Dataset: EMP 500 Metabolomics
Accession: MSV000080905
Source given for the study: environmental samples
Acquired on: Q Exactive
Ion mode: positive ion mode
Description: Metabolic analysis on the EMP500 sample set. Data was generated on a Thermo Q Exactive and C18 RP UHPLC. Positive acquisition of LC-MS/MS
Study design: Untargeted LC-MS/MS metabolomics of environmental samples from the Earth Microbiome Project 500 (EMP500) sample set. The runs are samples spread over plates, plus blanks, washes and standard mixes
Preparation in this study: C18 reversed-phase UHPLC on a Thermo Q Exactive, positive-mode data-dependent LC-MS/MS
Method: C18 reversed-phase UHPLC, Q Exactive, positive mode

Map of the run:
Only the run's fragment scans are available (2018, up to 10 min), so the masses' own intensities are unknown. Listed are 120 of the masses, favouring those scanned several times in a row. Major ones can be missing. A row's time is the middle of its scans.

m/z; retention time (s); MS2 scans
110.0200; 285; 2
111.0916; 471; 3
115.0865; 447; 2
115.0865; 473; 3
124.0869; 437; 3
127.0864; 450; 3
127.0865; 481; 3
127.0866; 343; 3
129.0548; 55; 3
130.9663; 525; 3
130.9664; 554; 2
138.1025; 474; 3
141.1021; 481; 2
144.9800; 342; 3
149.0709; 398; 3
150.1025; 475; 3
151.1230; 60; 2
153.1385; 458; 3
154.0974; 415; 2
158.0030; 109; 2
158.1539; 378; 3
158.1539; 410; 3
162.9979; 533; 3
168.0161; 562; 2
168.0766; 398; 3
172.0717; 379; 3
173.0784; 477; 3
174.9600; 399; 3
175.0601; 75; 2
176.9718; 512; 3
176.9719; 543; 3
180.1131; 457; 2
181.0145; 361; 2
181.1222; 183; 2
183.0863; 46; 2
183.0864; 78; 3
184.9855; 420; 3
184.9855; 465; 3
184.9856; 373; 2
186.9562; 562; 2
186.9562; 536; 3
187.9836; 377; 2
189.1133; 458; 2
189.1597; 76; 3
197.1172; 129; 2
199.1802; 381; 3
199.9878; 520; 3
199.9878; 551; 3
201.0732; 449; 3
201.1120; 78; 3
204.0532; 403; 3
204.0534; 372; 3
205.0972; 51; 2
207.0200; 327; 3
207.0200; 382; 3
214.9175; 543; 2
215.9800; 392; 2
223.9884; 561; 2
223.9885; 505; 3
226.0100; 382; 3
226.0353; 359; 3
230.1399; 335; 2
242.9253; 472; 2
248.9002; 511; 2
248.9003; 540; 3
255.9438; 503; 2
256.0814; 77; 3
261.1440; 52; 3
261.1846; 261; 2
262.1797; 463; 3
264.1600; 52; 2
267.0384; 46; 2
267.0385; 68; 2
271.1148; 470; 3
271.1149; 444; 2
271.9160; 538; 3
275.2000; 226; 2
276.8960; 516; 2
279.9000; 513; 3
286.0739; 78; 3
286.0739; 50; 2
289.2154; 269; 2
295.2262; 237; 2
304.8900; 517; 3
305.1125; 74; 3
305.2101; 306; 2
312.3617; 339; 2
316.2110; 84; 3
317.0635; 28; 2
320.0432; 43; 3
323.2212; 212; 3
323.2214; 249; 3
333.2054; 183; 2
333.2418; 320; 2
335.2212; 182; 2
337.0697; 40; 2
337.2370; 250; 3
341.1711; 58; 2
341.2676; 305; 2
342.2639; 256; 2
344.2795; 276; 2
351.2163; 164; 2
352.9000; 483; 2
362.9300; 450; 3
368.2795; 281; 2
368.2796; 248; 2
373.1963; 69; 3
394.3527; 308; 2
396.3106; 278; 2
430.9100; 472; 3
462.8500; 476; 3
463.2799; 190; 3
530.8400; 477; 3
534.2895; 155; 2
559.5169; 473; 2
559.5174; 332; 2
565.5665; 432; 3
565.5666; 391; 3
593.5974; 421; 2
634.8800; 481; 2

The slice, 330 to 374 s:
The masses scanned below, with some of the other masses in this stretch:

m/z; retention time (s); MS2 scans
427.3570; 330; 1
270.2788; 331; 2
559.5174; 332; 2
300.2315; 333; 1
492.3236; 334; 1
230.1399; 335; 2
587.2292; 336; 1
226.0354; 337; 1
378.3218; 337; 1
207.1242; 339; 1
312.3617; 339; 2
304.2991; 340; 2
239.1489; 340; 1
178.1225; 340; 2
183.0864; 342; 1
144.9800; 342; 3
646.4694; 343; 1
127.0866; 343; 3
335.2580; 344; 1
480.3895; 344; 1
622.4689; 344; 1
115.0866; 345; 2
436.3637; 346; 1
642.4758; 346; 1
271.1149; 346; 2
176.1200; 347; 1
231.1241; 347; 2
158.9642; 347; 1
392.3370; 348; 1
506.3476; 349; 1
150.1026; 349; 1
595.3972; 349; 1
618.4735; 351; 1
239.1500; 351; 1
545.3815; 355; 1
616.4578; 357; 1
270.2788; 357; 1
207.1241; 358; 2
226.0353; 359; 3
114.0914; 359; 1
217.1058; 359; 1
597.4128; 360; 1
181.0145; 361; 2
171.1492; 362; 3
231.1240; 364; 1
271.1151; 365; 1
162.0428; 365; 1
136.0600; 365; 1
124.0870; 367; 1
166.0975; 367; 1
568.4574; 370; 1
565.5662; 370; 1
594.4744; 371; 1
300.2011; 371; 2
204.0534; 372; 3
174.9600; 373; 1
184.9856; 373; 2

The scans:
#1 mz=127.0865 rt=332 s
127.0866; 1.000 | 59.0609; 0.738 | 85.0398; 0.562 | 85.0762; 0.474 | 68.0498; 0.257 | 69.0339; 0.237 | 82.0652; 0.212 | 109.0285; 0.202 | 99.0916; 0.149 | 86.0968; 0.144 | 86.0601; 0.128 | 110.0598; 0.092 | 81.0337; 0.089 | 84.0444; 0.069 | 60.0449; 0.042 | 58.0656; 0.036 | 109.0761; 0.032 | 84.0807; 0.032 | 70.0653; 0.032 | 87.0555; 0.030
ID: Ion C6H11N2O+, likely [M+H]+ of C6H10N2O; structure open. (p = 0.91).
Candidates for C6H10N2O [M+H]+, with the chance of each: 2,4-dimethyl-4,5-dihydro-1H-pyrimidin-6-one, CC1=NC(C)CC(=O)N1, p=0.27 | 2-methyl-1,4,5,6-tetrahydro-1,3-diazepin-7-one, CC1=NCCCC(=O)N1, p=0.06 | something else, p=0.67
Assigned peaks: 58.0656 C3H8N+ (loss of C3H3NO) | 59.0609 C2H7N2+ (loss of C4H4O) | 60.0449 C2H6NO+ (loss of C4H5N) | 68.0498 C4H6N+ (loss of C2H5NO) | 69.0339 C4H5O+ (loss of C2H6N2) | 70.0653 C4H8N+ (loss of C2H3NO) | 81.0337 C5H5O+ (loss of CH6N2) | 82.0652 C5H8N+ (loss of CH3NO) | 84.0444 C4H6NO+ (loss of C2H5N) | 84.0807 C5H10N+ (loss of HNCO) | 85.0398 C3H5N2O+ (loss of C3H6) | 85.0762 C4H9N2+ (loss of C2H2O) | 86.0601 C4H8NO+ (loss of C2H3N) | 87.0555 C3H7N2O+ (loss of C3H4) | 99.0916 C5H11N2+ (loss of CO) | 109.0761 C6H9N2+ (loss of H2O) | 110.0598 C6H8NO+ (loss of NH3) | 127.0866 precursor

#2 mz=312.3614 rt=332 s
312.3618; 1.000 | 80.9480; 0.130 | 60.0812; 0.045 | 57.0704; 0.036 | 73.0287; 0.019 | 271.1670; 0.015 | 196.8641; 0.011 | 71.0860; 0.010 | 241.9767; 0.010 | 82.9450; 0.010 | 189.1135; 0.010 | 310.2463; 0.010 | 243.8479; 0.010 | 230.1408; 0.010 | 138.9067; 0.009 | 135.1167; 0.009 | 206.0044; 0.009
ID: Composition C21H46N+; not identified further. This scan alone may not settle the call.

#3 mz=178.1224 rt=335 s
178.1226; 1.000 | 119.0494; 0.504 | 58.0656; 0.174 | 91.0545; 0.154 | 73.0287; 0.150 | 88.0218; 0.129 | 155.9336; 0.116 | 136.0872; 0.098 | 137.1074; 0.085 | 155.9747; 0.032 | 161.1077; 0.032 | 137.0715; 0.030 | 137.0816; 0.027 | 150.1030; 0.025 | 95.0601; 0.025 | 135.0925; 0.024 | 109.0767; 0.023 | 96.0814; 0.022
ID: Composition C11H16NO+; not identified further. (p = 1.00).
Candidates for C11H16NO [M]+, with the chance of each: trimethyl(phenacyl)azanium, C[N+](C)(C)CC(=O)c1ccccc1, p=0.40 | (2-formylphenyl)methyl-trimethylazanium, C[N+](C)(C)Cc1ccccc1C=O, p=0.14 | (3-formylphenyl)methyl-trimethylazanium, C[N+](C)(C)Cc1cccc(C=O)c1, p=0.10 | (4-formylphenyl)methyl-trimethylazanium, C[N+](C)(C)Cc1ccc(C=O)cc1, p=0.03 | something else, p=0.33
Assigned peaks: 58.0656 C3H8N+ | 91.0545 C7H7+ (loss of C4H9NO) | 96.0814 C6H10N+ (loss of C5H6O) | 119.0494 C8H7O+ (loss of C3H9N) | 178.1226 precursor

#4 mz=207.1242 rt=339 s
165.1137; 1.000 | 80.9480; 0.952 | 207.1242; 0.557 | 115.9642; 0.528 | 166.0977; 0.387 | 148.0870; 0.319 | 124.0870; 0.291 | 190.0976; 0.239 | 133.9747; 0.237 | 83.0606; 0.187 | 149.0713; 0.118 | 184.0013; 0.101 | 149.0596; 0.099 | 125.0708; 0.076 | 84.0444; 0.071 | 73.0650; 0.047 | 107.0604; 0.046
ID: Composition C10H15N4O+; not identified further. (p = 1.00).
Assigned peaks: 73.0650 C4H9O+ | 83.0606 C4H7N2+ | 84.0444 C4H6NO+ | 107.0604 C6H7N2+ | 124.0870 C6H10N3+ (loss of C4H5NO) | 125.0708 C6H9N2O+ (loss of C4H6N2) | 148.0870 C8H10N3+ (loss of C2H5NO) | 149.0713 C8H9N2O+ (loss of C2H6N2) | 165.1137 C8H13N4+ (loss of C2H2O) | 166.0977 C8H12N3O+ (loss of C2H3N) | 190.0976 C10H12N3O+ (loss of NH3) | 207.1242 precursor

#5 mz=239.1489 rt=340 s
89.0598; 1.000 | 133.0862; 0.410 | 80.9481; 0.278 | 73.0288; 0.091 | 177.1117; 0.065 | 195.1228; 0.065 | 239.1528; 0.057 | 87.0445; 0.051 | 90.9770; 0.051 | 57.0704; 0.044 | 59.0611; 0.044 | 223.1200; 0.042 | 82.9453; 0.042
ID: [M+H]+ of C10H22O6, probably pentaethylene glycol, OCCOCCOCCOCCOCCO. (p = 0.90).
Candidates for C10H22O6 [M+H]+, with the chance of each: pentaethylene glycol, OCCOCCOCCOCCOCCO, p=0.90 | something else, p=0.10
Assigned peaks: 57.0704 C4H9+ | 73.0288 C3H5O2+ | 87.0445 C4H7O2+ | 89.0598 C4H9O2+ from *CCOCCO | 133.0862 C6H13O3+ from *CCOCCOCCO | 177.1117 C8H17O4+ from *CCOCCOCCOCCO | 195.1228 C8H19O5+ (loss of C2H4O)

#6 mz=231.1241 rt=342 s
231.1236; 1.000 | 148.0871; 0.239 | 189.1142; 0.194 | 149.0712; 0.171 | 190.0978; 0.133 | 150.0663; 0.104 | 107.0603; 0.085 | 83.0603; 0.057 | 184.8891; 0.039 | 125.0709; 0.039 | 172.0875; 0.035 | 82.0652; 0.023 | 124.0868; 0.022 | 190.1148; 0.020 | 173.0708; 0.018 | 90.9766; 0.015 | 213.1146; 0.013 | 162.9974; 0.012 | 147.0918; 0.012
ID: Composition C12H15N4O+; not identified further. (p = 1.00).
Assigned peaks: 82.0652 C5H8N+ | 83.0603 C4H7N2+ | 107.0603 C6H7N2+ | 124.0868 C6H10N3+ | 125.0709 C6H9N2O+ | 147.0918 C9H11N2+ (loss of C3H4N2O) | 148.0871 C8H10N3+ (loss of C4H5NO) | 149.0712 C8H9N2O+ (loss of C4H6N2) | 150.0663 C7H8N3O+ (loss of C5H7N) | 172.0875 C10H10N3+ (loss of C2H5NO) | 173.0708 C10H9N2O+ (loss of C2H6N2) | 189.1142 C10H13N4+ (loss of C2H2O) | 190.0978 C10H12N3O+ (loss of C2H3N) | 213.1146 C12H13N4+ (loss of H2O) | 231.1236 precursor

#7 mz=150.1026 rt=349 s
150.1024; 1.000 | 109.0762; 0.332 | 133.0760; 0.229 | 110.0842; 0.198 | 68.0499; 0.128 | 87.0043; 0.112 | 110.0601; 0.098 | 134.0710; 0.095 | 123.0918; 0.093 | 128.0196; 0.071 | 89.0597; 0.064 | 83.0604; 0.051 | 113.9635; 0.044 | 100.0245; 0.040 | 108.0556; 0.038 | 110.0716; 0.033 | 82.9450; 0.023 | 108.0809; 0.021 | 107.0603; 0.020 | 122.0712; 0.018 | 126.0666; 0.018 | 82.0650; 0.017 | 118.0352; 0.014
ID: Composition C8H12N3+; not identified further. (p = 0.99).
Assigned peaks: 68.0499 C4H6N+ (loss of C4H6N2) | 82.0650 C5H8N+ (loss of C3H4N2) | 83.0604 C4H7N2+ (loss of C4H5N) | 107.0603 C6H7N2+ (loss of C2H5N) | 108.0556 C5H6N3+ (loss of C3H6) | 108.0809 C7H10N+ (loss of CH2N2) | 109.0762 C6H9N2+ (loss of C2H3N) | 110.0716 C5H8N3+ (loss of C3H4) | 122.0712 C6H8N3+ (loss of C2H4) | 123.0918 C7H11N2+ (loss of HCN) | 133.0760 C8H9N2+ (loss of NH3) | 134.0710 C7H8N3+ (loss of CH4) | 150.1024 precursor

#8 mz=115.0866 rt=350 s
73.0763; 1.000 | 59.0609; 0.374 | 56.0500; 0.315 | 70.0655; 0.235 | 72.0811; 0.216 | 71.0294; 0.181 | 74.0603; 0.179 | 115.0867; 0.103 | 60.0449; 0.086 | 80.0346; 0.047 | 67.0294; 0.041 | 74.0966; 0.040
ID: Ion C5H11N2O+, likely [M+H]+ of C5H10N2O; structure open. (p = 0.90).
Candidates for C5H10N2O [M+H]+, with the chance of each: N-(1-aminopropylidene)acetamide, CCC(N)=NC(C)=O, p=0.06 | N-ethanimidoyl-N-methylacetamide, CC(=N)N(C)C(C)=O, p=0.05 | something else, p=0.89
Assigned peaks: 56.0500 C3H6N+ (loss of C2H5NO) | 59.0609 C2H7N2+ (loss of C3H4O) | 60.0449 C2H6NO+ (loss of C3H5N) | 67.0294 C3H3N2+ | 70.0655 C4H8N+ (loss of CH3NO) | 72.0811 C4H10N+ (loss of HNCO) | 73.0763 C3H9N2+ (loss of C2H2O) | 74.0603 C3H8NO+ (loss of C2H3N) | 115.0867 precursor

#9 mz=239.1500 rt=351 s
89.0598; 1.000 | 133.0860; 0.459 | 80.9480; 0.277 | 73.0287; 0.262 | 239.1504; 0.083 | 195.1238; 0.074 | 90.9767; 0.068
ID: [M+H]+ of C10H22O6: pentaethylene glycol, OCCOCCOCCOCCOCCO. (p = 0.91).
Candidates for C10H22O6 [M+H]+, with the chance of each: pentaethylene glycol, OCCOCCOCCOCCOCCO, p=0.91 | something else, p=0.09
Assigned peaks: 73.0287 C3H5O2+ | 89.0598 C4H9O2+ from *CCOCCO | 133.0860 C6H13O3+ from *CCOCCOCCO | 195.1238 C8H19O5+ (loss of C2H4O) | 239.1504 precursor

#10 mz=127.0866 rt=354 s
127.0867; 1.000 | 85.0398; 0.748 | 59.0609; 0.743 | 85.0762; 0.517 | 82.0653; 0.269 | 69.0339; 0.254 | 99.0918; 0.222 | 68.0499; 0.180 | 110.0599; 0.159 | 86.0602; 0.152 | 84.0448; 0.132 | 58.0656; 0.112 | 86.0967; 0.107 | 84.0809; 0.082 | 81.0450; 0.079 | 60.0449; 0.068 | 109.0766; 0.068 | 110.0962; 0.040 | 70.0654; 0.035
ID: Ion C6H11N2O+, likely [M+H]+ of C6H10N2O; structure open. (p = 0.91).
Candidates for C6H10N2O [M+H]+, with the chance of each: 2,4-dimethyl-4,5-dihydro-1H-pyrimidin-6-one, CC1=NC(C)CC(=O)N1, p=0.27 | 2-methyl-1,4,5,6-tetrahydro-1,3-diazepin-7-one, CC1=NCCCC(=O)N1, p=0.06 | something else, p=0.67
Assigned peaks: 58.0656 C3H8N+ (loss of C3H3NO) | 59.0609 C2H7N2+ (loss of C4H4O) | 60.0449 C2H6NO+ (loss of C4H5N) | 68.0499 C4H6N+ (loss of C2H5NO) | 69.0339 C4H5O+ (loss of C2H6N2) | 70.0654 C4H8N+ (loss of C2H3NO) | 81.0450 C4H5N2+ (loss of C2H6O) | 82.0653 C5H8N+ (loss of CH3NO) | 84.0448 C4H6NO+ (loss of C2H5N) | 84.0809 C5H10N+ (loss of HNCO) | 85.0398 C3H5N2O+ (loss of C3H6) | 85.0762 C4H9N2+ (loss of C2H2O) | 86.0602 C4H8NO+ (loss of C2H3N) | 99.0918 C5H11N2+ (loss of CO) | 109.0766 C6H9N2+ (loss of H2O) | 110.0599 C6H8NO+ (loss of NH3) | 127.0867 precursor

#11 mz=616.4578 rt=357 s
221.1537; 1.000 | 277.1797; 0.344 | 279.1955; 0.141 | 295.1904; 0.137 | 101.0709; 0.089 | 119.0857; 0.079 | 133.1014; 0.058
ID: Best ion formula, uncertain: C37H62NO6+. (p = 0.51).
Assigned peaks: 119.0857 C9H11+ | 133.1014 C10H13+ | 221.1537 C14H21O2+ | 277.1797 C17H25O3+ | 279.1955 C17H27O3+ | 295.1904 C17H27O4+

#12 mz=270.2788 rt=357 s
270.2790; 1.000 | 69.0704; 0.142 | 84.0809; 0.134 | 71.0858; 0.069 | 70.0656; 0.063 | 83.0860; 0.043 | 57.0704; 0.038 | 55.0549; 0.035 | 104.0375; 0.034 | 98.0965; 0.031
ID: Composition C17H36NO+; not identified further. (p = 1.00).
Assigned peaks: 55.0549 C4H7+ | 57.0704 C4H9+ | 69.0704 C5H9+ | 70.0656 C4H8N+ | 71.0858 C5H11+ | 83.0860 C6H11+ | 84.0809 C5H10N+ | 98.0965 C6H12N+ | 270.2790 precursor

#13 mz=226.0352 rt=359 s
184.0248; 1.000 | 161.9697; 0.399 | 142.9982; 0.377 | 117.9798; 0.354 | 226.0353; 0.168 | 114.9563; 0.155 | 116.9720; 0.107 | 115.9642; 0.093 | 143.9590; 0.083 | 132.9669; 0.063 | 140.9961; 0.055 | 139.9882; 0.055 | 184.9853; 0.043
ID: Likely inorganic or metal-containing ion. This scan alone may not settle the call. (p = 0.78)

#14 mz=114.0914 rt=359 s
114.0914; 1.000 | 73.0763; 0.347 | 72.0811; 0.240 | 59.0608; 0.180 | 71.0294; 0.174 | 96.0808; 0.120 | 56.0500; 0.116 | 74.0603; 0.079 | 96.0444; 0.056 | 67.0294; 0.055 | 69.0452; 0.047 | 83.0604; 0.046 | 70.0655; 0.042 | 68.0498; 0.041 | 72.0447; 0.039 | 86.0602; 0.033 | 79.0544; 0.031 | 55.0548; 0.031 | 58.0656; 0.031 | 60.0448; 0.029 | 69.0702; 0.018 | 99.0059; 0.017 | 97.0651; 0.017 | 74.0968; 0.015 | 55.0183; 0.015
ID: Ion C6H12NO+, likely [M+H]+ of C6H11NO; structure open.

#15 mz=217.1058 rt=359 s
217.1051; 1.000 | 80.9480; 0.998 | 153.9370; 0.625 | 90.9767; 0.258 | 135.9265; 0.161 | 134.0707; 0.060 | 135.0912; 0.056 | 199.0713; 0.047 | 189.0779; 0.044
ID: Likely inorganic or metal-containing ion. (p = 0.80)

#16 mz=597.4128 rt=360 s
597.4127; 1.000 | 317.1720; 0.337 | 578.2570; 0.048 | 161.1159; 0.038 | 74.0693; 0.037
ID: Best ion formula, uncertain: C35H58NaO6+. (p = 0.54).
Candidates for C35H58O6 [M+Na]+, with the chance of each: Stigmasterol glucoside, CCC(C=CC(C)C1CCC2C3CC=C4CC(OC5OC(CO)C(O)C(O)C5O)CCC4(C)C3CCC12C)C(C)C, p=0.11 | something else, p=0.89
Assigned peaks: 317.1720 C17H26NaO4+ | 597.4127 precursor

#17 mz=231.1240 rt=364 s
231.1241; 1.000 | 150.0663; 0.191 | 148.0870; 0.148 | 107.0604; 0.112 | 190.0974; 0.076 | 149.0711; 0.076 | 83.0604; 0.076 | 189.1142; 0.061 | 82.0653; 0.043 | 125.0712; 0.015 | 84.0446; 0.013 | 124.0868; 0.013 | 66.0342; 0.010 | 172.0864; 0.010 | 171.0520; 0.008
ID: Composition C12H15N4O+; not identified further. (p = 1.00).
Assigned peaks: 66.0342 C4H4N+ | 82.0653 C5H8N+ | 83.0604 C4H7N2+ | 84.0446 C4H6NO+ | 107.0604 C6H7N2+ | 124.0868 C6H10N3+ | 125.0712 C6H9N2O+ | 148.0870 C8H10N3+ (loss of C4H5NO) | 149.0711 C8H9N2O+ (loss of C4H6N2) | 150.0663 C7H8N3O+ (loss of C5H7N) | 172.0864 C10H10N3+ (loss of C2H5NO) | 189.1142 C10H13N4+ (loss of C2H2O) | 190.0974 C10H12N3O+ (loss of C2H3N) | 231.1241 precursor

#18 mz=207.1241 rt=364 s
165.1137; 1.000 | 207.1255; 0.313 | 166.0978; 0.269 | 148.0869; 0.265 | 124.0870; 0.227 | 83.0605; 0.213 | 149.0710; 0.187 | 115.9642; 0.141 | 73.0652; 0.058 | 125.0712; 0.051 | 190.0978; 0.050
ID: Ion C10H15N4O+, likely [M+H]+ of C10H14N4O; structure open. (p = 0.79).
Assigned peaks: 73.0652 C4H9O+ | 83.0605 C4H7N2+ | 124.0870 C6H10N3+ (loss of C4H5NO) | 125.0712 C6H9N2O+ (loss of C4H6N2) | 148.0869 C8H10N3+ (loss of C2H5NO) | 149.0710 C8H9N2O+ (loss of C2H6N2) | 165.1137 C8H13N4+ (loss of C2H2O) | 166.0978 C8H12N3O+ (loss of C2H3N) | 190.0978 C10H12N3O+ (loss of NH3) | 207.1255 precursor

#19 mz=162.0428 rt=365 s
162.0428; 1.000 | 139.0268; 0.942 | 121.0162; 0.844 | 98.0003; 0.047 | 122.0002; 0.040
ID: Composition C6H9KN3+; not identified further. Another ion of the same compound would help confirm this.

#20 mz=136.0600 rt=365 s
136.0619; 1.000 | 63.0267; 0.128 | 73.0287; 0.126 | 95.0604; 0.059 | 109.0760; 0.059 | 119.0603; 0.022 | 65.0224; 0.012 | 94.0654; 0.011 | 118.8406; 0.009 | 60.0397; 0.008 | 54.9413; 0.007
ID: Best ion formula, uncertain: C4H10NO4+. This scan alone may not settle the call.

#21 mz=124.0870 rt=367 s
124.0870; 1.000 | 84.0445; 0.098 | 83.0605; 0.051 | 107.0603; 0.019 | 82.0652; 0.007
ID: Composition C6H10N3+; not identified further.

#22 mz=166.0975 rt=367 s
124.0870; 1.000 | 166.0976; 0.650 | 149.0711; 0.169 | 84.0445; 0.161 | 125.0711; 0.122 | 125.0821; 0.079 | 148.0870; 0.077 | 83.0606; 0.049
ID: Composition C8H12N3O+; not identified further. (p = 1.00).
Assigned peaks: 83.0606 C4H7N2+ (loss of C4H5NO) | 84.0445 C4H6NO+ (loss of C4H6N2) | 124.0870 C6H10N3+ (loss of C2H2O) | 125.0711 C6H9N2O+ (loss of C2H3N) | 148.0870 C8H10N3+ (loss of H2O) | 149.0711 C8H9N2O+ (loss of NH3) | 166.0976 precursor

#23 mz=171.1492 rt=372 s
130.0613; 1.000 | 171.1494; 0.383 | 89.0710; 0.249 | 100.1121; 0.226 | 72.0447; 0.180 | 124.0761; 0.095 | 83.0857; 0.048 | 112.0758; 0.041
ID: Ion C9H19N2O+, likely [M+H]+ of C9H18N2O; structure open.

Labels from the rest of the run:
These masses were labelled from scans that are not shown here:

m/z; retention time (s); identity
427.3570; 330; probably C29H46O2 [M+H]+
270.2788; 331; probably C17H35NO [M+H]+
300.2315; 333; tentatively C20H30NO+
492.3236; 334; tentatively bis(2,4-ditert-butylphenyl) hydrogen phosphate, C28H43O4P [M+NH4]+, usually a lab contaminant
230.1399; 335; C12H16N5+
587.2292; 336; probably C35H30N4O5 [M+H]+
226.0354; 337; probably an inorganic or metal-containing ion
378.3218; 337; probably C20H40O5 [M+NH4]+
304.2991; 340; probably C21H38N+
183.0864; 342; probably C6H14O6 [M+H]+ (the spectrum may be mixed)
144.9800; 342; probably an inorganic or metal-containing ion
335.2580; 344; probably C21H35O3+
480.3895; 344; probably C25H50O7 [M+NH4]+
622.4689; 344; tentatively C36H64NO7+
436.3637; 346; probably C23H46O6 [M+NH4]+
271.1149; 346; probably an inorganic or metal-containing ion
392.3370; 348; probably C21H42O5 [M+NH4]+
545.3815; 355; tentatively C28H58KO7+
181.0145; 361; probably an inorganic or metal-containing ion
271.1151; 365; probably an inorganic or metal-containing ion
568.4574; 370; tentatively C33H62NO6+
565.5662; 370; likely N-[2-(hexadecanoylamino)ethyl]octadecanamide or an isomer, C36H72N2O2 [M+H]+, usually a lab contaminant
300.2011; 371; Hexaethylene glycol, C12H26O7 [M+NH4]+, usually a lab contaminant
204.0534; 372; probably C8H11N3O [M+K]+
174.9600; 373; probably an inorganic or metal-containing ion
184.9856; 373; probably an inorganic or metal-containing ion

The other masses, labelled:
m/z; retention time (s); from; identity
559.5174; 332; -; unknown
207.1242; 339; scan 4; C10H15N4O+
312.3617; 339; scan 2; probably C21H46N+
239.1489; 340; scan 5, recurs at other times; likely pentaethylene glycol, C10H22O6 [M+H]+, usually a lab contaminant (perhaps background, or a peak's tail)
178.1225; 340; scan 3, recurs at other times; C11H16NO+ (perhaps background, or a peak's tail)
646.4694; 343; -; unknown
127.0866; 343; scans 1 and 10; probably C6H10N2O [M+H]+
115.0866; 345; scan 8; probably C5H10N2O [M+H]+
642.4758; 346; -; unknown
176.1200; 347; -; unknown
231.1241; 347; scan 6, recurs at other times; C12H15N4O+ (perhaps background, or a peak's tail)
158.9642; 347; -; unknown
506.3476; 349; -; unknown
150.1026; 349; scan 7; C8H12N3+
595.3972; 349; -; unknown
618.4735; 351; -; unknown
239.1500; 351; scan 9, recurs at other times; pentaethylene glycol, C10H22O6 [M+H]+, usually a lab contaminant (perhaps background, or a peak's tail)
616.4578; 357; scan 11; tentatively C37H62NO6+
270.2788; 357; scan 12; C17H36NO+
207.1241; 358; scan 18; probably C10H14N4O [M+H]+
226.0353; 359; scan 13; probably an inorganic or metal-containing ion
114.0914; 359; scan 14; probably C6H11NO [M+H]+
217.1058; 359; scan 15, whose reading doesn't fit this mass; unknown
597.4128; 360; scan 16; tentatively C35H58NaO6+
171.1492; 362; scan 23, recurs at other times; probably C9H18N2O [M+H]+ (perhaps background, or a peak's tail)
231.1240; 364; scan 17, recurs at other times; C12H15N4O+ (perhaps background, or a peak's tail)
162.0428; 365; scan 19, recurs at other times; probably C6H9KN3+ (perhaps background, or a peak's tail)
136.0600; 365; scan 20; tentatively C4H10NO4+
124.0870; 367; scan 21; probably C6H10N3+
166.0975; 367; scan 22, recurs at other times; C8H12N3O+ (perhaps background, or a peak's tail)
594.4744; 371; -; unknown